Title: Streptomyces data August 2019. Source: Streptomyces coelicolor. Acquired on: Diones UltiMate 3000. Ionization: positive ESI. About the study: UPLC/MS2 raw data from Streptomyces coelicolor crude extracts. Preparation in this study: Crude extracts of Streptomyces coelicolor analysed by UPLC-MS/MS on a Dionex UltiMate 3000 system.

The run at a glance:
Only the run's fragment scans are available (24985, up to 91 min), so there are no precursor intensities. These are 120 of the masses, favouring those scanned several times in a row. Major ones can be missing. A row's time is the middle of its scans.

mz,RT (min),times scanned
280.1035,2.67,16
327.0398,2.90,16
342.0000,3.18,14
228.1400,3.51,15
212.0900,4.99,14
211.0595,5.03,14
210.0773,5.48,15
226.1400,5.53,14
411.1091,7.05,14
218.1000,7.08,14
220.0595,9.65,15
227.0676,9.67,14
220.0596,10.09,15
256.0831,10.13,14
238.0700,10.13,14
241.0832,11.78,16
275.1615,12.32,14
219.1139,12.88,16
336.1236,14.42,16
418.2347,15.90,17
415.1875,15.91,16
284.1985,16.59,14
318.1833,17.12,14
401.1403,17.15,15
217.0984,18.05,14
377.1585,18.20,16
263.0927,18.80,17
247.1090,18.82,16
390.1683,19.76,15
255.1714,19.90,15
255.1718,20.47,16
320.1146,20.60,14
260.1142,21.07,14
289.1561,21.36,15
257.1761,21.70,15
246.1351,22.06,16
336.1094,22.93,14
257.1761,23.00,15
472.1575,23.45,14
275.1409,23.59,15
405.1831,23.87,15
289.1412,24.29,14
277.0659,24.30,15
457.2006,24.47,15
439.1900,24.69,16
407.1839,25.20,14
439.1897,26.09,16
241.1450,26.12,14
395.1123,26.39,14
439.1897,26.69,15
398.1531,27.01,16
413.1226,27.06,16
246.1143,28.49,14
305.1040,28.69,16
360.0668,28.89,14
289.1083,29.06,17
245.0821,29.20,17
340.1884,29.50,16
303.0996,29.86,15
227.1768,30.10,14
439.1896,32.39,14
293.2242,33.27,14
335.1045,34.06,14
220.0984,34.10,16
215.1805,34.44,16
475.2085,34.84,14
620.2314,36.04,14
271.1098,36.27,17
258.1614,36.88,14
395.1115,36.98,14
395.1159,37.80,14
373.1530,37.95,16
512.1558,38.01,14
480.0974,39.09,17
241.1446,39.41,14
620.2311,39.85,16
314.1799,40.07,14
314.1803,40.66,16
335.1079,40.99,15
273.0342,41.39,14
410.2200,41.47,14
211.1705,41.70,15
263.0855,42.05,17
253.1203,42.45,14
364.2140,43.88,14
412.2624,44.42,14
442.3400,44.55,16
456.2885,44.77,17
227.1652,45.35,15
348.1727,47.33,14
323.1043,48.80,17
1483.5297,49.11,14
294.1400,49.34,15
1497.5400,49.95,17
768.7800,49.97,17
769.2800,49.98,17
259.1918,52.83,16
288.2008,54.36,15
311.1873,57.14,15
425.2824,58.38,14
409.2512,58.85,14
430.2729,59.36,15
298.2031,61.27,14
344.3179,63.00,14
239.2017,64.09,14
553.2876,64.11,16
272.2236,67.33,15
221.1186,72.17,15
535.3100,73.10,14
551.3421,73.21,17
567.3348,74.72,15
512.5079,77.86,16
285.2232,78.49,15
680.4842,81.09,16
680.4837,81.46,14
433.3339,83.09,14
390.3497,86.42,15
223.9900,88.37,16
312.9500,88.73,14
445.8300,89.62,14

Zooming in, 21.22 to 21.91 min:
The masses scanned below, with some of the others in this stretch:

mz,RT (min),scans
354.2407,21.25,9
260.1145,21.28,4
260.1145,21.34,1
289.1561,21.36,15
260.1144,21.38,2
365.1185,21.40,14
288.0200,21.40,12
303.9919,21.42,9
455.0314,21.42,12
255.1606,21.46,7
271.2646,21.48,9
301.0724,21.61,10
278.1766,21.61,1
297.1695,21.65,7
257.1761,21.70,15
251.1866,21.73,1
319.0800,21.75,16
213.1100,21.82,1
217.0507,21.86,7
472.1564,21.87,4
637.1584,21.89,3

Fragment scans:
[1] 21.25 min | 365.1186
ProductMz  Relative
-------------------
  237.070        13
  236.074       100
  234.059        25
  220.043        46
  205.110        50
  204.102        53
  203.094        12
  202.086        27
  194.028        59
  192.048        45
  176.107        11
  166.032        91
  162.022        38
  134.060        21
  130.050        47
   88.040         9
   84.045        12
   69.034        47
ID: Best ion formula, uncertain: C17H21N2O5S+. Class: Carboxylic acids and derivatives.
Peak assignments:
69.034 C4H5O+
84.045 C4H6NO+
88.040 C3H6NO2+
130.050 C5H8NO3+
134.060 C8H8NO+
162.022 C5H8NO3S+
166.032 C8H8NOS+ loss of C9H13NO4
176.107 C11H14NO+ loss of C6H7NO4S
192.048 C10H10NOS+ loss of C7H11NO4
194.028 C9H8NO2S+ loss of C8H13NO3
202.086 C12H12NO2+ loss of C5H9NO3S
203.094 C12H13NO2+•
204.102 C12H14NO2+ loss of C5H7NO3S
205.110 C12H15NO2+•
220.043 C11H10NO2S+ loss of C6H11NO3
234.059 C12H12NO2S+ loss of C5H9NO3
236.074 C12H14NO2S+ loss of C5H7NO3
237.070 C11H13N2O2S+ loss of C6H8O3

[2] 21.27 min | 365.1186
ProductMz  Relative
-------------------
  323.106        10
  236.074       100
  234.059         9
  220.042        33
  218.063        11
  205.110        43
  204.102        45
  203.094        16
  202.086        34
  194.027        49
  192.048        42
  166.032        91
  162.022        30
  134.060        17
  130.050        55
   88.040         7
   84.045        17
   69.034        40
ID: Best ion formula, uncertain: C17H21N2O5S+.
Peak assignments:
69.034 C4H5O+
84.045 C4H6NO+
88.040 C3H6NO2+
130.050 C5H8NO3+
134.060 C8H8NO+
162.022 C5H8NO3S+
166.032 C8H8NOS+ loss of C9H13NO4
192.048 C10H10NOS+ loss of C7H11NO4
194.027 C9H8NO2S+ loss of C8H13NO3
202.086 C12H12NO2+ loss of C5H9NO3S
203.094 C12H13NO2+•
204.102 C12H14NO2+ loss of C5H7NO3S
205.110 C12H15NO2+•
218.063 C12H12NOS+ loss of C5H9NO4
234.059 C12H12NO2S+ loss of C5H9NO3
236.074 C12H14NO2S+ loss of C5H7NO3
323.106 C15H19N2O4S+ loss of C2H2O

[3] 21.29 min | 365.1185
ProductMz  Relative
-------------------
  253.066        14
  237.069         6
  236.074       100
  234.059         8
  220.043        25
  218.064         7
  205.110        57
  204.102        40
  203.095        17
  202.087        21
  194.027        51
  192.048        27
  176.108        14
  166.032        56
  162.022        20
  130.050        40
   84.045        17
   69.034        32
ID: Best ion formula, uncertain: C17H21N2O5S+.
Peak assignments:
69.034 C4H5O+
84.045 C4H6NO+
130.050 C5H8NO3+
162.022 C5H8NO3S+
166.032 C8H8NOS+ loss of C9H13NO4
176.108 C11H14NO+ loss of C6H7NO4S
192.048 C10H10NOS+ loss of C7H11NO4
194.027 C9H8NO2S+ loss of C8H13NO3
202.087 C12H12NO2+ loss of C5H9NO3S
203.095 C12H13NO2+•
204.102 C12H14NO2+ loss of C5H7NO3S
205.110 C12H15NO2+•
218.064 C12H12NOS+ loss of C5H9NO4
220.043 C11H10NO2S+ loss of C6H11NO3
234.059 C12H12NO2S+ loss of C5H9NO3
236.074 C12H14NO2S+ loss of C5H7NO3
237.069 C11H13N2O2S+ loss of C6H8O3
253.066 C11H13N2O3S+ loss of C6H8O2

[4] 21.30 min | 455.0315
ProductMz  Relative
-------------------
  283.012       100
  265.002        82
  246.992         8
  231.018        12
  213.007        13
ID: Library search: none. Formula candidates: C18H15O12S+ 0.57. Under C18H15O12S+: assigned ions: 265.002 C8H9O8S+, 246.992 C8H7O7S+.

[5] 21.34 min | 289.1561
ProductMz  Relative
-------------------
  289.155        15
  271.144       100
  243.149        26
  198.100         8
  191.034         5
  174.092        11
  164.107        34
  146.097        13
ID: Ion C16H21N2O3+, likely [M+H]+ of C16H20N2O3; structure open.
Peak assignments:
146.097 C10H12N+ loss of C6H9NO3
164.107 C10H14NO+ loss of C6H7NO2
174.092 C11H12NO+ loss of C5H9NO2
243.149 C15H19N2O+ loss of CH2O2
271.144 C16H19N2O2+ loss of H2O
289.155 C16H21N2O3+ precursor
Structure candidates for C16H20N2O3 [M+H]+, most likely first:
O=C1C(Cc2ccccc2)N(CCO)C(=O)C2CCCN12 (in silico) (0.17)
none of these (0.83)

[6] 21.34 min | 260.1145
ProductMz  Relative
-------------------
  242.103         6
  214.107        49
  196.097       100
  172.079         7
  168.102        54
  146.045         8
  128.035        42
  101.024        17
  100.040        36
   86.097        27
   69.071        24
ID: Ion C11H18NO6+, likely [M+H]+ of C11H17NO6; structure open. Class: Carboxylic acids and derivatives.
Peak assignments:
69.071 C5H9+ loss of C6H9NO6
86.097 C5H12N+ loss of C6H6O6
100.040 C4H6NO2+ loss of C7H12O4
101.024 C4H5O3+ loss of C7H13NO3
128.035 C5H6NO3+ loss of C6H12O3
146.045 C5H8NO4+ loss of C6H10O2
168.102 C9H14NO2+ loss of C2H4O4
196.097 C10H14NO3+ loss of CH2O2 + H2O
214.107 C10H16NO4+ loss of CH2O2
242.103 C11H16NO5+ loss of H2O
Structure candidates for C11H17NO6 [M+H]+, most likely first:
CCC(C)C(NC(=O)C(=O)CCC(=O)O)C(=O)O (in silico) (0.19)
none of these (0.81)

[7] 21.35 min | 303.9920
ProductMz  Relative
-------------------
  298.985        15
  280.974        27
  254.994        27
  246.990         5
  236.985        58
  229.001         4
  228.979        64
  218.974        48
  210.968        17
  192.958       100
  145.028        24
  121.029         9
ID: Likely inorganic or metal-containing ion.

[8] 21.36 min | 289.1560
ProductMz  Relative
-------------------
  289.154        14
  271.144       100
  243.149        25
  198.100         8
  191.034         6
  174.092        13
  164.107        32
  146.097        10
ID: Ion C16H21N2O3+, likely [M+H]+ of C16H20N2O3; structure open.
Peak assignments:
146.097 C10H12N+ loss of C6H9NO3
164.107 C10H14NO+ loss of C6H7NO2
174.092 C11H12NO+ loss of C5H9NO2
243.149 C15H19N2O+ loss of CH2O2
271.144 C16H19N2O2+ loss of H2O
289.154 C16H21N2O3+ precursor
Structure candidates for C16H20N2O3 [M+H]+, most likely first:
O=C1C(Cc2ccccc2)N(CCO)C(=O)C2CCCN12 (in silico) (0.17)
none of these (0.83)

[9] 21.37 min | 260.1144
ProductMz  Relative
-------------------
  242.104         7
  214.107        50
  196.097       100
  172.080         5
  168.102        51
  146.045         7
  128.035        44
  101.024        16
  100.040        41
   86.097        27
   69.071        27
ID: Ion C11H18NO6+, likely [M+H]+ of C11H17NO6; structure open.
Peak assignments:
69.071 C5H9+ loss of C6H9NO6
86.097 C5H12N+ loss of C6H6O6
100.040 C4H6NO2+ loss of C7H12O4
101.024 C4H5O3+ loss of C7H13NO3
128.035 C5H6NO3+ loss of C6H12O3
146.045 C5H8NO4+ loss of C6H10O2
168.102 C9H14NO2+ loss of C2H4O4
196.097 C10H14NO3+ loss of CH2O2 + H2O
214.107 C10H16NO4+ loss of CH2O2
242.104 C11H16NO5+ loss of H2O
Structure candidates for C11H17NO6 [M+H]+, most likely first:
CCC(C)C(NC(=O)C(=O)CCC(=O)O)C(=O)O (in silico) (0.19)
none of these (0.81)

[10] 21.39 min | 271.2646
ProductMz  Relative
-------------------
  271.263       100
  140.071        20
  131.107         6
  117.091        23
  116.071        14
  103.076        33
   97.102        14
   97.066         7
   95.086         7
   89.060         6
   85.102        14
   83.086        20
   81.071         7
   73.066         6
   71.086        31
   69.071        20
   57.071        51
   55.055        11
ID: Ion C17H35O2+, likely [M+H]+ of C17H34O2; structure open.
Peak assignments:
55.055 C4H7+
57.071 C4H9+
69.071 C5H9+
71.086 C5H11+
73.066 C4H9O+ loss of C13H26O
81.071 C6H9+
83.086 C6H11+ loss of C11H24O2
85.102 C6H13+ loss of C11H22O2
95.086 C7H11+
97.066 C6H9O+
97.102 C7H13+ loss of C10H22O2
103.076 C5H11O2+ loss of C12H24
117.091 C6H13O2+ loss of C11H22
131.107 C7H15O2+ loss of C10H20
271.263 C17H35O2+ precursor
Structure candidates for C17H34O2 [M+H]+, most likely first:
Methyl hexadecanoate, CCCCCCCCCCCCCCCC(=O)OC (0.38)
none of these (0.62)

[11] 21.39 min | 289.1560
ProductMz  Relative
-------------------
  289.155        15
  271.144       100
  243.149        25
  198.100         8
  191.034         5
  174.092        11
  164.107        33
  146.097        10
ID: Ion C16H21N2O3+, likely [M+H]+ of C16H20N2O3; structure open.
Peak assignments:
146.097 C10H12N+ loss of C6H9NO3
164.107 C10H14NO+ loss of C6H7NO2
174.092 C11H12NO+ loss of C5H9NO2
243.149 C15H19N2O+ loss of CH2O2
271.144 C16H19N2O2+ loss of H2O
289.155 C16H21N2O3+ precursor
Structure candidates for C16H20N2O3 [M+H]+, most likely first:
O=C1C(Cc2ccccc2)N(CCO)C(=O)C2CCCN12 (in silico) (0.17)
none of these (0.83)

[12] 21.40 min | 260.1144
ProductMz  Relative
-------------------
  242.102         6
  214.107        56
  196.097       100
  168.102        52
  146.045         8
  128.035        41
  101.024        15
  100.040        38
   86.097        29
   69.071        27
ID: Ion C11H18NO6+, likely [M+H]+ of C11H17NO6; structure open. Class: Carboxylic acids and derivatives.
Peak assignments:
69.071 C5H9+ loss of C6H9NO6
86.097 C5H12N+ loss of C6H6O6
100.040 C4H6NO2+ loss of C7H12O4
101.024 C4H5O3+ loss of C7H13NO3
128.035 C5H6NO3+ loss of C6H12O3
146.045 C5H8NO4+ loss of C6H10O2
168.102 C9H14NO2+ loss of C2H4O4
196.097 C10H14NO3+ loss of CH2O2 + H2O
214.107 C10H16NO4+ loss of CH2O2
242.102 C11H16NO5+ loss of H2O
Structure candidates for C11H17NO6 [M+H]+, most likely first:
CCC(C)C(NC(=O)C(=O)CCC(=O)O)C(=O)O (in silico) (0.19)
none of these (0.81)

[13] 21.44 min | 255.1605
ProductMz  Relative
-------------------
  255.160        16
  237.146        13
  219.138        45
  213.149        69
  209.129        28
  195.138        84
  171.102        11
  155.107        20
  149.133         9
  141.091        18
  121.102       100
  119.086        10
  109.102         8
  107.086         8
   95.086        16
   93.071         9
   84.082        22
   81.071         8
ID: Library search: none. No formula scored well. Mass differences fit 2 H2O to 219.138, C2H2O to 213.149, C2H4O2 to 195.138. By mass alone: 149.133 C11H17+, 121.102 C9H13+, 119.086 C9H11+, 109.102 C8H13+, 107.086 C8H11+, 95.086 C7H11+, 93.071 C7H9+, 84.082 C5H10N+, 81.071 C6H9+.

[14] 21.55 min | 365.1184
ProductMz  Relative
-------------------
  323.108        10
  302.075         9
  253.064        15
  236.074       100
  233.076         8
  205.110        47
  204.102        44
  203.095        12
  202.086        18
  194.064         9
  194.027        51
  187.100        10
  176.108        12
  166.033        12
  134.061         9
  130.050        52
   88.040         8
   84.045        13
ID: Best ion formula, uncertain: C17H21N2O5S+.
Peak assignments:
84.045 C4H6NO+
88.040 C3H6NO2+
130.050 C5H8NO3+
134.061 C8H8NO+
166.033 C8H8NOS+ loss of C9H13NO4
176.108 C11H14NO+ loss of C6H7NO4S
194.027 C9H8NO2S+ loss of C8H13NO3
194.064 C10H12NOS+ loss of C7H9NO4
202.086 C12H12NO2+ loss of C5H9NO3S
203.095 C12H13NO2+•
204.102 C12H14NO2+ loss of C5H7NO3S
205.110 C12H15NO2+•
233.076 C12H13N2OS+ loss of C5H8O4
236.074 C12H14NO2S+ loss of C5H7NO3
253.064 C11H13N2O3S+ loss of C6H8O2
323.108 C15H19N2O4S+ loss of C2H2O

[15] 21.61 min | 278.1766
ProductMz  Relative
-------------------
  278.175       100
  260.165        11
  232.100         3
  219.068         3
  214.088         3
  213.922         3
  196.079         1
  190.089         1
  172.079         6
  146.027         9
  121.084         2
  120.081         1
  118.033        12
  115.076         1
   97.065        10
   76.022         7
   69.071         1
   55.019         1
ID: Ion C16H24NO3+, likely [M+H]+ of C16H23NO3; structure open.

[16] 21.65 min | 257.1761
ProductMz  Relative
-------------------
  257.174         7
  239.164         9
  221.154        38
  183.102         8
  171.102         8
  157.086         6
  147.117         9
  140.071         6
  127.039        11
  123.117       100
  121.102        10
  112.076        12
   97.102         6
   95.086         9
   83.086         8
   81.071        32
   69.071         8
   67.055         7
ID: Ion C14H25O4+, likely [M+H]+ of C14H24O4; structure open.
Peak assignments:
67.055 C5H7+ loss of C9H18O4
69.071 C5H9+ loss of C9H16O4
81.071 C6H9+ loss of C8H16O4
83.086 C6H11+ loss of C8H14O4
95.086 C7H11+ loss of C7H14O4
97.102 C7H13+ loss of C7H12O4
121.102 C9H13+ loss of C5H12O4
123.117 C9H15+ loss of C5H10O4
127.039 C6H7O3+ loss of C8H18O
147.117 C11H15+
157.086 C8H13O3+ loss of C6H12O
171.102 C9H15O3+ loss of C5H10O
183.102 C10H15O3+ loss of C4H10O
221.154 C14H21O2+ loss of 2 H2O
239.164 C14H23O3+ loss of H2O
257.174 C14H25O4+ precursor

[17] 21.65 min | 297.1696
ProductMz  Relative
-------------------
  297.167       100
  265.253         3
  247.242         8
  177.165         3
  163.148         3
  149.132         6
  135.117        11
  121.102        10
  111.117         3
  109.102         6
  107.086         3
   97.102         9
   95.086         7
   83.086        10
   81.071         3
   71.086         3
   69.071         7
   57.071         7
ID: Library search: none. No formula scored well. By mass alone: 163.148 C12H19+, 149.132 C11H17+, 135.117 C10H15+, 121.102 C9H13+, 111.117 C8H15+, 109.102 C8H13+, 107.086 C8H11+, 97.102 C7H13+, 95.086 C7H11+, 83.086 C6H11+, 81.071 C6H9+, 71.086 C5H11+, 69.071 C5H9+, 57.071 C4H9+.

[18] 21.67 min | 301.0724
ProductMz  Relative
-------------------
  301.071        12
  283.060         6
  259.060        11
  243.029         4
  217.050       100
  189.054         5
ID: The ion is C16H13O6+.
Peak assignments:
189.054 C11H9O3+ loss of C5H4O3
217.050 C12H9O4+ loss of C4H4O2
243.029 C13H7O5+ loss of C3H6O
259.060 C14H11O5+ loss of C2H2O
283.060 C16H11O5+ loss of H2O
301.071 C16H13O6+ precursor

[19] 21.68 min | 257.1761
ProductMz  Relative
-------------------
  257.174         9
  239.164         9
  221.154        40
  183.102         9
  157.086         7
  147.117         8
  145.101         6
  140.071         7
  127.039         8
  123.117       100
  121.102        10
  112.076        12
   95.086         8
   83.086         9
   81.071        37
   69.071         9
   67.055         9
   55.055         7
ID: Ion C14H25O4+, likely [M+H]+ of C14H24O4; structure open.
Peak assignments:
55.055 C4H7+
67.055 C5H7+ loss of C9H18O4
69.071 C5H9+ loss of C9H16O4
81.071 C6H9+ loss of C8H16O4
83.086 C6H11+ loss of C8H14O4
95.086 C7H11+ loss of C7H14O4
121.102 C9H13+ loss of C5H12O4
123.117 C9H15+ loss of C5H10O4
127.039 C6H7O3+ loss of C8H18O
145.101 C11H13+
147.117 C11H15+
157.086 C8H13O3+ loss of C6H12O
183.102 C10H15O3+ loss of C4H10O
221.154 C14H21O2+ loss of 2 H2O
239.164 C14H23O3+ loss of H2O
257.174 C14H25O4+ precursor

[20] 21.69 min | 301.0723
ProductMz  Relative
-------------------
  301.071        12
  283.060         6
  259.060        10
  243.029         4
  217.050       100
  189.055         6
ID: The ion is C16H13O6+.
Peak assignments:
189.055 C11H9O3+ loss of C5H4O3
217.050 C12H9O4+ loss of C4H4O2
243.029 C13H7O5+ loss of C3H6O
259.060 C14H11O5+ loss of C2H2O
283.060 C16H11O5+ loss of H2O
301.071 C16H13O6+ precursor

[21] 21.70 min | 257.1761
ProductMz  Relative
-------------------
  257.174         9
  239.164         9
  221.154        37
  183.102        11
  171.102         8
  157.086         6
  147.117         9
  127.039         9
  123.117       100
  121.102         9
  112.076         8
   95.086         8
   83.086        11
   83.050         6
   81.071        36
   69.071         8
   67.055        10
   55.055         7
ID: Ion C14H25O4+, likely [M+H]+ of C14H24O4; structure open.
Peak assignments:
55.055 C4H7+
67.055 C5H7+ loss of C9H18O4
69.071 C5H9+ loss of C9H16O4
81.071 C6H9+ loss of C8H16O4
83.050 C5H7O+ loss of C9H18O3
83.086 C6H11+ loss of C8H14O4
95.086 C7H11+ loss of C7H14O4
121.102 C9H13+ loss of C5H12O4
123.117 C9H15+ loss of C5H10O4
127.039 C6H7O3+ loss of C8H18O
147.117 C11H15+
157.086 C8H13O3+ loss of C6H12O
171.102 C9H15O3+ loss of C5H10O
183.102 C10H15O3+ loss of C4H10O
221.154 C14H21O2+ loss of 2 H2O
239.164 C14H23O3+ loss of H2O
257.174 C14H25O4+ precursor

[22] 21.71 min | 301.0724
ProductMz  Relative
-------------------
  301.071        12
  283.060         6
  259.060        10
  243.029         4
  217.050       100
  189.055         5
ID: The ion is C16H13O6+.
Peak assignments:
189.055 C11H9O3+ loss of C5H4O3
217.050 C12H9O4+ loss of C4H4O2
243.029 C13H7O5+ loss of C3H6O
259.060 C14H11O5+ loss of C2H2O
283.060 C16H11O5+ loss of H2O
301.071 C16H13O6+ precursor

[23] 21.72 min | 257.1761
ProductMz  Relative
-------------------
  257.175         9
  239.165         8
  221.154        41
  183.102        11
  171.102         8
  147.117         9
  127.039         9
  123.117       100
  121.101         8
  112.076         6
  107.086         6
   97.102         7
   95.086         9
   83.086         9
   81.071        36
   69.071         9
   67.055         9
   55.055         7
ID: Ion C14H25O4+, likely [M+H]+ of C14H24O4; structure open.
Peak assignments:
55.055 C4H7+
67.055 C5H7+ loss of C9H18O4
69.071 C5H9+ loss of C9H16O4
81.071 C6H9+ loss of C8H16O4
83.086 C6H11+ loss of C8H14O4
95.086 C7H11+ loss of C7H14O4
97.102 C7H13+ loss of C7H12O4
107.086 C8H11+ loss of C6H14O4
121.101 C9H13+ loss of C5H12O4
123.117 C9H15+ loss of C5H10O4
127.039 C6H7O3+ loss of C8H18O
147.117 C11H15+
171.102 C9H15O3+ loss of C5H10O
183.102 C10H15O3+ loss of C4H10O
221.154 C14H21O2+ loss of 2 H2O
239.165 C14H23O3+ loss of H2O
257.175 C14H25O4+ precursor

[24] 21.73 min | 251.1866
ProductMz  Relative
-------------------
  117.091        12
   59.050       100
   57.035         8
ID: [M+H]+ of C12H26O5; best candidate, uncertain: Tetrapropylene glycol, CC(O)COC(C)COC(C)COC(C)CO.
Peak assignments:
57.035 C3H5O+
59.050 C3H7O+ loss of C9H20O4
117.091 C6H13O2+ loss of C6H14O3
Structure candidates for C12H26O5 [M+H]+, most likely first:
Tetrapropylene glycol, CC(O)COC(C)COC(C)COC(C)CO (0.53)
CC(O)COCC(C)OC(C)COCC(C)O (0.07)
1-[2-[2-(2-hydroxypropoxy)propoxy]propoxy]propan-2-ol, CC(O)COCC(C)OCC(C)OCC(C)O (0.06)
3-[3-[3-(3-hydroxypropoxy)propoxy]propoxy]propan-1-ol, OCCCOCCCOCCCOCCCO (0.04)
none of these (0.30)

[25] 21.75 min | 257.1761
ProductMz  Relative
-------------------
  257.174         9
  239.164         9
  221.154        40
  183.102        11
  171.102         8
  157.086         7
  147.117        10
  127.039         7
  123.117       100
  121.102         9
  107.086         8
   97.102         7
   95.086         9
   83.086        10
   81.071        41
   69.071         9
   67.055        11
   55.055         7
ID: Ion C14H25O4+, likely [M+H]+ of C14H24O4; structure open.
Peak assignments:
55.055 C4H7+
67.055 C5H7+ loss of C9H18O4
69.071 C5H9+ loss of C9H16O4
81.071 C6H9+ loss of C8H16O4
83.086 C6H11+ loss of C8H14O4
95.086 C7H11+ loss of C7H14O4
97.102 C7H13+ loss of C7H12O4
107.086 C8H11+ loss of C6H14O4
121.102 C9H13+ loss of C5H12O4
123.117 C9H15+ loss of C5H10O4
127.039 C6H7O3+ loss of C8H18O
147.117 C11H15+
157.086 C8H13O3+ loss of C6H12O
171.102 C9H15O3+ loss of C5H10O
183.102 C10H15O3+ loss of C4H10O
221.154 C14H21O2+ loss of 2 H2O
239.164 C14H23O3+ loss of H2O
257.174 C14H25O4+ precursor

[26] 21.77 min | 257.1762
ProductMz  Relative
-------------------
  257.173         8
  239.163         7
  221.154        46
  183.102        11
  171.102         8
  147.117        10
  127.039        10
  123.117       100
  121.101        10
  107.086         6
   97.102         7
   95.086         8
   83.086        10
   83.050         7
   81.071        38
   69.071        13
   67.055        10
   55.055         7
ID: Ion C14H25O4+, likely [M+H]+ of C14H24O4; structure open.
Peak assignments:
55.055 C4H7+
67.055 C5H7+ loss of C9H18O4
69.071 C5H9+ loss of C9H16O4
81.071 C6H9+ loss of C8H16O4
83.050 C5H7O+ loss of C9H18O3
83.086 C6H11+ loss of C8H14O4
95.086 C7H11+ loss of C7H14O4
97.102 C7H13+ loss of C7H12O4
107.086 C8H11+ loss of C6H14O4
121.101 C9H13+ loss of C5H12O4
123.117 C9H15+ loss of C5H10O4
127.039 C6H7O3+ loss of C8H18O
147.117 C11H15+
171.102 C9H15O3+ loss of C5H10O
183.102 C10H15O3+ loss of C4H10O
221.154 C14H21O2+ loss of 2 H2O
257.173 C14H25O4+ precursor

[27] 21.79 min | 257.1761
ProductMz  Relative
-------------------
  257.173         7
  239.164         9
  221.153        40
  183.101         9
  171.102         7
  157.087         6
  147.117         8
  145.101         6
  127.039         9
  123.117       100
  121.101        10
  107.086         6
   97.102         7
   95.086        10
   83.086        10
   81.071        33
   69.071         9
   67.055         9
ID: Ion C14H25O4+, likely [M+H]+ of C14H24O4; structure open.
Peak assignments:
67.055 C5H7+ loss of C9H18O4
69.071 C5H9+ loss of C9H16O4
81.071 C6H9+ loss of C8H16O4
83.086 C6H11+ loss of C8H14O4
95.086 C7H11+ loss of C7H14O4
97.102 C7H13+ loss of C7H12O4
107.086 C8H11+ loss of C6H14O4
121.101 C9H13+ loss of C5H12O4
123.117 C9H15+ loss of C5H10O4
127.039 C6H7O3+ loss of C8H18O
145.101 C11H13+
147.117 C11H15+
157.087 C8H13O3+ loss of C6H12O
171.102 C9H15O3+ loss of C5H10O
183.101 C10H15O3+ loss of C4H10O
221.153 C14H21O2+ loss of 2 H2O
239.164 C14H23O3+ loss of H2O
257.173 C14H25O4+ precursor

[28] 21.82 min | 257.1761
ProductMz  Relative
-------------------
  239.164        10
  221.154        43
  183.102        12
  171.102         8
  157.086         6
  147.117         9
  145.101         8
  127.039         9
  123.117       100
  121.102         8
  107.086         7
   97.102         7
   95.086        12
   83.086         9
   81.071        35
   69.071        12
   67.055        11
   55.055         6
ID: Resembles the [M+H]+ spectrum of 3-hydroxy-8-undecenoic acid (CCC=CCCCCC(O)CC(=O)O, m/z 201.1485); the precursor differs by +C3H4O. Likely C14H24O4, observed as [M+H]+. The scaffold is a hypothesis.
Peak assignments:
55.055 C4H7+
67.055 C5H7+ loss of C9H18O4
69.071 C5H9+ loss of C9H16O4
81.071 C6H9+ loss of C8H16O4
83.086 C6H11+ loss of C8H14O4
95.086 C7H11+ loss of C7H14O4
97.102 C7H13+ loss of C7H12O4
107.086 C8H11+ loss of C6H14O4
121.102 C9H13+ loss of C5H12O4
123.117 C9H15+ loss of C5H10O4
147.117 C11H15+
183.102 C10H15O3+ loss of C4H10O
221.154 C14H21O2+ loss of 2 H2O
239.164 C14H23O3+ loss of H2O

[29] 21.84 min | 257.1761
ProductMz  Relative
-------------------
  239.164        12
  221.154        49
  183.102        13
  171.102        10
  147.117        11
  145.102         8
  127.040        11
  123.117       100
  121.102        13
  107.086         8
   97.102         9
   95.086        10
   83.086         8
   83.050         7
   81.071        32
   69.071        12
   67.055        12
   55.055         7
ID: Ion C14H25O4+, likely [M+H]+ of C14H24O4; structure open.
Peak assignments:
55.055 C4H7+
67.055 C5H7+ loss of C9H18O4
69.071 C5H9+ loss of C9H16O4
81.071 C6H9+ loss of C8H16O4
83.050 C5H7O+ loss of C9H18O3
83.086 C6H11+ loss of C8H14O4
95.086 C7H11+ loss of C7H14O4
97.102 C7H13+ loss of C7H12O4
107.086 C8H11+ loss of C6H14O4
121.102 C9H13+ loss of C5H12O4
123.117 C9H15+ loss of C5H10O4
127.040 C6H7O3+ loss of C8H18O
145.102 C11H13+
147.117 C11H15+
171.102 C9H15O3+ loss of C5H10O
183.102 C10H15O3+ loss of C4H10O
221.154 C14H21O2+ loss of 2 H2O
239.164 C14H23O3+ loss of H2O

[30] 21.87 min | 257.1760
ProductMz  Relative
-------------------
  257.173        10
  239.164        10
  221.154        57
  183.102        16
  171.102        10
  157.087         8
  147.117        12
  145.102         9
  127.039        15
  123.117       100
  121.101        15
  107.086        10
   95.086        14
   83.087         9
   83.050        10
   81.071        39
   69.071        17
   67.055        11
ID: Ion C14H25O4+, likely [M+H]+ of C14H24O4; structure open.
Peak assignments:
67.055 C5H7+ loss of C9H18O4
69.071 C5H9+ loss of C9H16O4
81.071 C6H9+ loss of C8H16O4
83.050 C5H7O+ loss of C9H18O3
83.087 C6H11+ loss of C8H14O4
95.086 C7H11+ loss of C7H14O4
107.086 C8H11+ loss of C6H14O4
121.101 C9H13+ loss of C5H12O4
123.117 C9H15+ loss of C5H10O4
127.039 C6H7O3+ loss of C8H18O
145.102 C11H13+
147.117 C11H15+
157.087 C8H13O3+ loss of C6H12O
171.102 C9H15O3+ loss of C5H10O
183.102 C10H15O3+ loss of C4H10O
221.154 C14H21O2+ loss of 2 H2O
239.164 C14H23O3+ loss of H2O
257.173 C14H25O4+ precursor

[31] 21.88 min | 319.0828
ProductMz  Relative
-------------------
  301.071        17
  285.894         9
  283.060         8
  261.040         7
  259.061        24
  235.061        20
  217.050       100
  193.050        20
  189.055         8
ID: Best ion formula, uncertain: C16H15O7+.
Peak assignments:
189.055 C11H9O3+ loss of C5H6O4
193.050 C10H9O4+ loss of C6H6O3
217.050 C12H9O4+ loss of C4H6O3
235.061 C12H11O5+ loss of C4H4O2
259.061 C14H11O5+ loss of C2H4O2
261.040 C13H9O6+ loss of C3H6O
283.060 C16H11O5+ loss of 2 H2O
301.071 C16H13O6+ loss of H2O

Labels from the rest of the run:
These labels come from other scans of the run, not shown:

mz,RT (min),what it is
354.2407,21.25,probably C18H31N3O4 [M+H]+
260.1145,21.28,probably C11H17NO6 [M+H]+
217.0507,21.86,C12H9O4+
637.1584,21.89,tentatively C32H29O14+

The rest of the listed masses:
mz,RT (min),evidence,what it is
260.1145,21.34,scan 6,probably C11H17NO6 [M+H]+
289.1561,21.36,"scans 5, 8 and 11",probably C16H20N2O3 [M+H]+
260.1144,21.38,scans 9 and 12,probably C11H17NO6 [M+H]+
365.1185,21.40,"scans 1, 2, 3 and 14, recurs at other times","tentatively C17H21N2O5S+ (perhaps background, or a peak's tail)"
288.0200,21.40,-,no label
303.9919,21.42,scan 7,probably an inorganic or metal-containing ion
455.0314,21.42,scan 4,no label
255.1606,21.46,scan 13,no label
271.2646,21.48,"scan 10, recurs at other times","probably C17H34O2 [M+H]+ (perhaps background, or a peak's tail)"
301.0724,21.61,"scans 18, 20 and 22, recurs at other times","C16H13O6+ (perhaps background, or a peak's tail)"
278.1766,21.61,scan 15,probably C16H23NO3 [M+H]+
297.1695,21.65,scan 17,no label
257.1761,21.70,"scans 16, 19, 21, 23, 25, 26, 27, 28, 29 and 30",probably C14H24O4 [M+H]+
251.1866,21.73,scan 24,"tentatively Tetrapropylene glycol, C12H26O5 [M+H]+, usually a lab contaminant"
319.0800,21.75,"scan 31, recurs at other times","tentatively C16H15O7+ (perhaps background, or a peak's tail)"
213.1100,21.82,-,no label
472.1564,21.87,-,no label